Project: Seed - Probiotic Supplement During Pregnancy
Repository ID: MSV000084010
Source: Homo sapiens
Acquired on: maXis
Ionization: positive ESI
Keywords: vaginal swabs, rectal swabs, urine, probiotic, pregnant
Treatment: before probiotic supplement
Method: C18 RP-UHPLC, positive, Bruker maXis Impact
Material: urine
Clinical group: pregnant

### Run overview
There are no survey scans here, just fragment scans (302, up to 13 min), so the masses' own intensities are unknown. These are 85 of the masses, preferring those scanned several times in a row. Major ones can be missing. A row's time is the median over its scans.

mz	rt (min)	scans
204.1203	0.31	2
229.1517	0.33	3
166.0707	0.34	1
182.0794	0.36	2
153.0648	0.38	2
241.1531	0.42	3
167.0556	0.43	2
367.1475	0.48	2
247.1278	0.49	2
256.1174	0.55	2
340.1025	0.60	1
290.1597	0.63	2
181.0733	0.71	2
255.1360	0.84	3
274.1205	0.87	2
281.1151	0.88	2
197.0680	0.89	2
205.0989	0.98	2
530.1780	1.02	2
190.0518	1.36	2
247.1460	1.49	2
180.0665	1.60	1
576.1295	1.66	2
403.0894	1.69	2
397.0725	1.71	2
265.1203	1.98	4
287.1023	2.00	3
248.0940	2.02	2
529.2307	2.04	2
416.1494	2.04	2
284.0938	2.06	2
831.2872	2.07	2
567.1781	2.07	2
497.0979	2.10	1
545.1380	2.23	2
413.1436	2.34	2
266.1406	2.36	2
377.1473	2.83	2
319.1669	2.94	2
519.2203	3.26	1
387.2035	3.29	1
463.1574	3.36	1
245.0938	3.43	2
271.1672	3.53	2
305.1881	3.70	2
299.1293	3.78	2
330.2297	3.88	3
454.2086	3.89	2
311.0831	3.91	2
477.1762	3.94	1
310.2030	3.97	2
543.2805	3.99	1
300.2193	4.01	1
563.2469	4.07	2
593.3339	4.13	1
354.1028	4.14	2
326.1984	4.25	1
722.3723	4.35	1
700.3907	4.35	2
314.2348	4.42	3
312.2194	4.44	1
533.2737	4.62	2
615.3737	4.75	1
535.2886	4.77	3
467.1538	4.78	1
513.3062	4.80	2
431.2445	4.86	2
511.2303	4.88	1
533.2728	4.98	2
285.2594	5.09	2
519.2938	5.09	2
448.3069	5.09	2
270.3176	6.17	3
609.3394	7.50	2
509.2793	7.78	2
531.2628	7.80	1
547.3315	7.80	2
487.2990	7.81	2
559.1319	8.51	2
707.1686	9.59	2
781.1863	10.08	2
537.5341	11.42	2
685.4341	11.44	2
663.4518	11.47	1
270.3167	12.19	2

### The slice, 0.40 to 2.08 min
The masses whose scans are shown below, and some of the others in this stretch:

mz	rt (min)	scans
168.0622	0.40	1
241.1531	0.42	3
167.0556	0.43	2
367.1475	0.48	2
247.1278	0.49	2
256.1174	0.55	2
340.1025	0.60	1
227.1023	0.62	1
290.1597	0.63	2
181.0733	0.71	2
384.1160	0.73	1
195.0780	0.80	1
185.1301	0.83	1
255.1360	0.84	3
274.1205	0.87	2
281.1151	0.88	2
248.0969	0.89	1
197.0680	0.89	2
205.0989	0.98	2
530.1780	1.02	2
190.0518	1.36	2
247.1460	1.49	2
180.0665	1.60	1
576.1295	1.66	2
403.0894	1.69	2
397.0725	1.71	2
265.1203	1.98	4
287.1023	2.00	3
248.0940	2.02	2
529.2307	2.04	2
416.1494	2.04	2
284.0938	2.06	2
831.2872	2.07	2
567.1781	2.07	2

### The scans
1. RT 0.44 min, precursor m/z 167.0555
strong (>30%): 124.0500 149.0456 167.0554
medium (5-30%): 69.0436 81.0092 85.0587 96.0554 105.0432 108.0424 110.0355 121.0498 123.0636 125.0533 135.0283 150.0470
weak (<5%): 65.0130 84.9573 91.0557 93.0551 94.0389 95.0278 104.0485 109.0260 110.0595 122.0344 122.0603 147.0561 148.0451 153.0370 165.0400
Tentative: 3-Methylxanthine (C6H6N4O2, [M+H]+), Cn1c(=O)[nH]c(=O)c2[nH]cnc21, or a close isomer. The isomer 7-methylxanthine (Cn1cnc2nc(O)nc(O)c21) fits about as well. Class: Imidazopyrimidines.
Assigned peaks: 81.0092: C3HN2O+ loss of C3H6N2O; 96.0554: C4H6N3+ loss of C2HNO2; 124.0500: C5H6N3O+ loss of HNCO; 149.0456: C6H5N4O+ loss of H2O

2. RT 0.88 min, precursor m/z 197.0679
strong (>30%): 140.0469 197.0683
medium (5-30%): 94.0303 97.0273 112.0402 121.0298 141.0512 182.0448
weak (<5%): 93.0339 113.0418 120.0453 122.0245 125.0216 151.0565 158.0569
C7H9N4O3+; most likely C7H8N4O3 as [M+H]+. No structure assigned. Estimated probability 0.85.
Candidates for C7H8N4O3 [M+H]+, with the chance of each: 0.39 1,7-dimethyluric acid, Cn1c(=O)[nH]c2[nH]c(=O)n(C)c2c1=O; 0.09 1,9-dimethyluric acid, Cn1c(=O)[nH]c2c([nH]c(=O)n2C)c1=O; 0.52 something else
Assigned peaks: 94.0303: C5H4NO+; 112.0402: C5H6NO2+ loss of C2H3N3O; 140.0469: C5H6N3O2+ loss of C2H3NO; 197.0683: C7H9N4O3+ (precursor)

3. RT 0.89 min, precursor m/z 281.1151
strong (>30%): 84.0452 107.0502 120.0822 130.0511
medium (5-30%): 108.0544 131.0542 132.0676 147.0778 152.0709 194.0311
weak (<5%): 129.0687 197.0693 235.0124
Level 3: related to FA 9:4 amide of glutamine, with +O -CH2 (+1.9793 Da). Ion C13H17N2O5+, neutral C13H16N2O5. The formula is firmer than the structure.
Assigned peaks: 84.0452: C4H6NO+; 107.0502: C7H7O+; 120.0822: C8H10N+; 130.0511: C5H8NO3+; 147.0778: C5H11N2O3+; 152.0709: C8H10NO2+

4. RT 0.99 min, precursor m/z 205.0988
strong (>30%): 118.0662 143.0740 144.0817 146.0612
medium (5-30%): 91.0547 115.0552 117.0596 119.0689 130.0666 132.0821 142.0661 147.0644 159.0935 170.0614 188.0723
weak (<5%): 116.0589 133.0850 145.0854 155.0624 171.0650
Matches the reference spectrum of Tryptophan. Formula C11H12N2O2, ion [M+H]+, structure NC(Cc1c[nH]c2ccccc12)C(=O)O. Compound class: Indoles and derivatives.
Assigned peaks: 91.0547: C7H7+; 115.0552: C9H7+ loss of C2H6N2O2; 118.0662: C8H8N+ from *c1c[nH]c2ccccc12; 130.0666: C9H8N+ indolylmethyl (quinolinium); 132.0821: C9H10N+ from *Cc1c[nH]c2ccccc12; 142.0661: C10H8N+ loss of CH5NO2; 144.0817: C10H10N+ loss of CH3NO2; 146.0612: C9H8NO+ loss of C2H5NO; 159.0935: C10H11N2+ tryptophan immonium; 170.0614: C11H8NO+ loss of H2O + NH3; 188.0723: C11H10NO2+ loss of NH3

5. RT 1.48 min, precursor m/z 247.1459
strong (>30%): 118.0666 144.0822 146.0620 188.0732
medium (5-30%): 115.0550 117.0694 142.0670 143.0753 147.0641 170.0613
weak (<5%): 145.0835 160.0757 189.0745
The ion is C14H19N2O2+. Estimated probability 1.00. Class: Carboxylic acids and derivatives.
Assigned peaks: 115.0550: C9H7+; 117.0694: C9H9+; 118.0666: C8H8N+; 142.0670: C10H8N+; 144.0822: C10H10N+; 146.0620: C9H8NO+; 170.0613: C11H8NO+; 188.0732: C11H10NO2+ loss of C3H9N

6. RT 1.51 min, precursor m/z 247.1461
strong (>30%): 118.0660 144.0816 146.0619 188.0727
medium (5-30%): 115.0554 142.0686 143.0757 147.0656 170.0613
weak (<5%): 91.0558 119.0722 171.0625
The ion is C14H19N2O2+. Estimated probability 1.00. Class: Carboxylic acids and derivatives.
Assigned peaks: 91.0558: C7H7+; 115.0554: C9H7+; 118.0660: C8H8N+; 144.0816: C10H10N+; 146.0619: C9H8NO+; 170.0613: C11H8NO+; 188.0727: C11H10NO2+ loss of C3H9N

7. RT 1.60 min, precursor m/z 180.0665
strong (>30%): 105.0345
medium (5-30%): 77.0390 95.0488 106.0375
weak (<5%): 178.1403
The ion is C9H10NO3+. Estimated probability 1.00. Class: Benzene and substituted derivatives.
Assigned peaks: 77.0390: C6H5+; 95.0488: C6H7O+ loss of C3H3NO2; 105.0345: C7H5O+ loss of C2H5NO2

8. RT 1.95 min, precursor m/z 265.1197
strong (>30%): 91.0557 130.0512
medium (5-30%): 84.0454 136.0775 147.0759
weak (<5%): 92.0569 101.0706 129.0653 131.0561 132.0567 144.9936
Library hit: Phenylacetylglutamine; C13H16N2O4; [M+H]+; NC(=O)CCC(NC(=O)Cc1ccccc1)C(=O)O.
Assigned peaks: 84.0454: C4H6NO+; 91.0557: C7H7+ benzyl/tropylium; 101.0706: C4H9N2O+; 129.0653: C5H9N2O2+; 130.0512: C5H8NO3+ from *C(CCC(N)=O)C(=O)O; 136.0775: C8H10NO+ from *NC(=O)Cc1ccccc1

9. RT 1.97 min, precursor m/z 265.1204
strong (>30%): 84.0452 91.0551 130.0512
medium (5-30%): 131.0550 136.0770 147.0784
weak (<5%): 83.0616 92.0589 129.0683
[M+H]+ of Phenylacetylglutamine (C13H16N2O4); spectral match. C(=O)(Cc1ccccc1)NC(CCC(N)=O)C(=O)O.
Assigned peaks: 83.0616: C4H7N2+; 84.0452: C4H6NO+; 91.0551: C7H7+ benzyl/tropylium; 129.0683: C5H9N2O2+; 130.0512: C5H8NO3+ from *C(CCC(N)=O)C(=O)O; 136.0770: C8H10NO+ from *NC(=O)Cc1ccccc1; 147.0784: C5H11N2O3+ from *NC(CCC(N)=O)C(=O)O

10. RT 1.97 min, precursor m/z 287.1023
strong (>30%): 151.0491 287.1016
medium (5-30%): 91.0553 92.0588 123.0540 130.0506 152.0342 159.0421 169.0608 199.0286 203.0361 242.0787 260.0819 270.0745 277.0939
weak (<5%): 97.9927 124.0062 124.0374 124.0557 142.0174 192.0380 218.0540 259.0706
Elutes with scan 8, and together they fit one molecule, C13H16N2O4, as [M+H]+ there and [M+Na]+ here. Best structure, with high confidence: Phenylacetylglutamine, NC(=O)CCC(NC(=O)Cc1ccccc1)C(=O)O (C13H16N2O4, [M+Na]+). Estimated probability 0.94. Class: Carboxylic acids and derivatives.
Candidates for C13H16N2O4 [M+Na]+, with the chance of each: 0.94 Phenylacetylglutamine, NC(=O)CCC(NC(=O)Cc1ccccc1)C(=O)O; 0.06 something else
Assigned peaks: 91.0553: C7H7+ benzyl/tropylium; 123.0540: C4H8N2NaO+; 124.0374: C4H7NNaO2+; 130.0506: C5H8NO3+ from *C(CCC(N)=O)C(=O)O; 151.0491: C5H8N2NaO2+; 203.0361: C11H7O4+; 242.0787: C12H13NNaO3+ loss of CH3NO; 259.0706: C11H12N2NaO4+ loss of C2H4; 270.0745: C13H13NNaO4+ loss of NH3; 287.1016: C13H16N2NaO4+ (precursor)

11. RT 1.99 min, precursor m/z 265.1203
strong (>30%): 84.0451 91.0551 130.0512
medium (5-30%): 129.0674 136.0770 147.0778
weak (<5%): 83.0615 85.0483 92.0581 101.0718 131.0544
Level 2: Phenylacetylglutamine | C13H16N2O4 | [M+H]+ | NC(=O)CCC(NC(=O)Cc1ccccc1)C(=O)O.
Assigned peaks: 83.0615: C4H7N2+; 84.0451: C4H6NO+; 91.0551: C7H7+ benzyl/tropylium; 101.0718: C4H9N2O+; 129.0674: C5H9N2O2+; 130.0512: C5H8NO3+ from *C(CCC(N)=O)C(=O)O; 136.0770: C8H10NO+ from *NC(=O)Cc1ccccc1; 147.0778: C5H11N2O3+ from *NC(CCC(N)=O)C(=O)O

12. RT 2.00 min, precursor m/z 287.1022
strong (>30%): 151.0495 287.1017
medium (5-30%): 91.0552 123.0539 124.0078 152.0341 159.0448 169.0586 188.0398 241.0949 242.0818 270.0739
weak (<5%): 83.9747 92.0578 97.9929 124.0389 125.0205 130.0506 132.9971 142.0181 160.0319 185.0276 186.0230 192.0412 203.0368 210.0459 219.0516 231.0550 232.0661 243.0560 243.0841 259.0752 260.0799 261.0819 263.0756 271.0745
Elutes with scan 8, and the two masses fit one molecule, C13H16N2O4, as [M+H]+ there and [M+Na]+ here. Best structure, with high confidence: Phenylacetylglutamine, NC(=O)CCC(NC(=O)Cc1ccccc1)C(=O)O (C13H16N2O4, [M+Na]+). Estimated probability 0.94.
Candidates for C13H16N2O4 [M+Na]+, with the chance of each: 0.94 Phenylacetylglutamine, NC(=O)CCC(NC(=O)Cc1ccccc1)C(=O)O; 0.06 something else
Assigned peaks: 91.0552: C7H7+ benzyl/tropylium; 123.0539: C4H8N2NaO+; 125.0205: C4H6NaO3+; 130.0506: C5H8NO3+ from *C(CCC(N)=O)C(=O)O; 151.0495: C5H8N2NaO2+; 159.0448: C10H7O2+; 169.0586: C5H10N2NaO3+; 203.0368: C11H7O4+; 241.0949: C12H14N2NaO2+ loss of CH2O2; 242.0818: C12H13NNaO3+ loss of CH3NO; 270.0739: C13H13NNaO4+ loss of NH3; 287.1017: C13H16N2NaO4+ (precursor)

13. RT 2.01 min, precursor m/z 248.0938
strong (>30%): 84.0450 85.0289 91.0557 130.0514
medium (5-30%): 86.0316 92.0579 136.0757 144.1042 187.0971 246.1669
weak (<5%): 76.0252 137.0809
C13H14NO4+; most likely C13H13NO4 as [M+H]+. No structure assigned. Estimated probability 0.74.
Assigned peaks: 84.0450: C4H6NO+; 85.0289: C4H5O2+; 91.0557: C7H7+; 130.0514: C5H8NO3+; 136.0757: C8H10NO+

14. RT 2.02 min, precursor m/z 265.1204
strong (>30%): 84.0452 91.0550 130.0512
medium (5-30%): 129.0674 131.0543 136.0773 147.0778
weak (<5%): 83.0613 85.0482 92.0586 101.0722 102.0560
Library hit: Phenylacetylglutamine; C13H16N2O4; [M+H]+; NC(=O)CCC(NC(=O)Cc1ccccc1)C(=O)O.
Assigned peaks: 83.0613: C4H7N2+; 84.0452: C4H6NO+; 91.0550: C7H7+ benzyl/tropylium; 101.0722: C4H9N2O+; 102.0560: C4H8NO2+; 129.0674: C5H9N2O2+; 130.0512: C5H8NO3+ from *C(CCC(N)=O)C(=O)O; 136.0773: C8H10NO+ from *NC(=O)Cc1ccccc1; 147.0778: C5H11N2O3+ from *NC(CCC(N)=O)C(=O)O

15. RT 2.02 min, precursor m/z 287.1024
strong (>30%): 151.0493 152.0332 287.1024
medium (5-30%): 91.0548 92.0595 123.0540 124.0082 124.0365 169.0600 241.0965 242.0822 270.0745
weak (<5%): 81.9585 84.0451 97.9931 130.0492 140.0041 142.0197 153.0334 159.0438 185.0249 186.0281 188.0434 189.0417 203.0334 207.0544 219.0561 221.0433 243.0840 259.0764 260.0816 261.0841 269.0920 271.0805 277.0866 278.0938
Elutes with scan 8, and the two masses fit one molecule, C13H16N2O4, as [M+H]+ there and [M+Na]+ here. Best structure, with high confidence: Phenylacetylglutamine, NC(=O)CCC(NC(=O)Cc1ccccc1)C(=O)O (C13H16N2O4, [M+Na]+). Estimated probability 0.94. Class: Carboxylic acids and derivatives.
Candidates for C13H16N2O4 [M+Na]+, with the chance of each: 0.94 Phenylacetylglutamine, NC(=O)CCC(NC(=O)Cc1ccccc1)C(=O)O; 0.06 something else
Assigned peaks: 84.0451: C4H6NO+; 91.0548: C7H7+ benzyl/tropylium; 123.0540: C4H8N2NaO+; 124.0365: C4H7NNaO2+; 151.0493: C5H8N2NaO2+; 152.0332: C5H7NNaO3+; 169.0600: C5H10N2NaO3+; 241.0965: C12H14N2NaO2+ loss of CH2O2; 242.0822: C12H13NNaO3+ loss of CH3NO; 261.0841: C11H14N2NaO4+ loss of C2H2; 269.0920: C13H14N2NaO3+ loss of H2O; 270.0745: C13H13NNaO4+ loss of NH3; 287.1024: C13H16N2NaO4+ (precursor)

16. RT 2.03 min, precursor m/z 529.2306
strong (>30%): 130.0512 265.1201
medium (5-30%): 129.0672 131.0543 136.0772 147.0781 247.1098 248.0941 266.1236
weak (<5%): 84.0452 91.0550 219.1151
Appears at about the same time as scan 8, and the two masses fit one molecule, C13H16N2O4, as [M+H]+ there and [2M+H]+ here. That would make the ion C26H33N4O8+.
Assigned peaks: 129.0672: C5H9N2O2+; 130.0512: C5H8NO3+; 136.0772: C8H10NO+; 147.0781: C5H11N2O3+; 247.1098: C13H15N2O3+; 248.0941: C13H14NO4+; 265.1201: C13H17N2O4+

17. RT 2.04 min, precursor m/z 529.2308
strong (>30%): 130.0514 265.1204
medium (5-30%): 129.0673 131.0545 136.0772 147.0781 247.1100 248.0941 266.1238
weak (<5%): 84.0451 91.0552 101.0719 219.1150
Comes out with scan 8, and together they fit one molecule, C13H16N2O4, as [M+H]+ there and [2M+H]+ here. That would make the ion C26H33N4O8+.
Assigned peaks: 84.0451: C4H6NO+; 91.0552: C7H7+; 129.0673: C5H9N2O2+; 130.0514: C5H8NO3+; 136.0772: C8H10NO+; 147.0781: C5H11N2O3+; 247.1100: C13H15N2O3+; 248.0941: C13H14NO4+; 265.1204: C13H17N2O4+

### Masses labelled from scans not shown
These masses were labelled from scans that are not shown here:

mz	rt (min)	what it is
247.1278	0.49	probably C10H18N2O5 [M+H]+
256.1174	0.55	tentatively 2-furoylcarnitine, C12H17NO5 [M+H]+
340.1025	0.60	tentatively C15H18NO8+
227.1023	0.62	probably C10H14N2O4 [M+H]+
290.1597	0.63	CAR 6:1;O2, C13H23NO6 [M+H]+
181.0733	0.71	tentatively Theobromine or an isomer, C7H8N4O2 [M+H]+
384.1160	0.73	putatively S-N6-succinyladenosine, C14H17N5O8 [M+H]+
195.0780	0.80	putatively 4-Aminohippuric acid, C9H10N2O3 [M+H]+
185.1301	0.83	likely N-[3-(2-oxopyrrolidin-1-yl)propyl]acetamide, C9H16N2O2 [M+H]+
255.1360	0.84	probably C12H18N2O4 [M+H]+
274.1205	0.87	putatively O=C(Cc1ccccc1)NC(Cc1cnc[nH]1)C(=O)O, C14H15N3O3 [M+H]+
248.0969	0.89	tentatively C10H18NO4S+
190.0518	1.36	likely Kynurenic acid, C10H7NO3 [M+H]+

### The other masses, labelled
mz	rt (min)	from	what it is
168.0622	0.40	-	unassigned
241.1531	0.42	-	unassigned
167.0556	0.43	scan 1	tentatively 3-Methylxanthine or an isomer, C6H6N4O2 [M+H]+
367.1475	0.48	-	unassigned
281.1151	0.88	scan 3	C13H17N2O5+
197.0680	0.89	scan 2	probably C7H8N4O3 [M+H]+
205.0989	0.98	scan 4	putatively Tryptophan, C11H12N2O2 [M+H]+
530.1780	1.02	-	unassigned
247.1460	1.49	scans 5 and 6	C14H19N2O2+
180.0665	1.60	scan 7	C9H10NO3+
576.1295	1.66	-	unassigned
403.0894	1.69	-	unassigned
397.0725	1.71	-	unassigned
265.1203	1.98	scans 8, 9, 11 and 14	putatively Phenylacetylglutamine, C13H16N2O4 [M+H]+
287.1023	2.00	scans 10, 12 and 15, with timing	probably [M+Na]+ of the molecule that gives 265.1203 (putatively Phenylacetylglutamine)
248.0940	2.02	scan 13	probably C13H13NO4 [M+H]+
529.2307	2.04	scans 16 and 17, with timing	probably [2M+H]+ of the molecule that gives 265.1203 (putatively Phenylacetylglutamine)
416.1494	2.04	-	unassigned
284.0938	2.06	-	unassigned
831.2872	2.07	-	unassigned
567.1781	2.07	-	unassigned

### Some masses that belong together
- At 1.98 min, 3 masses probably come from one molecule, putatively Phenylacetylglutamine (C13H16N2O4): 265.1203 [M+H]+, 287.1023 [M+Na]+ and 529.2307 [2M+H]+.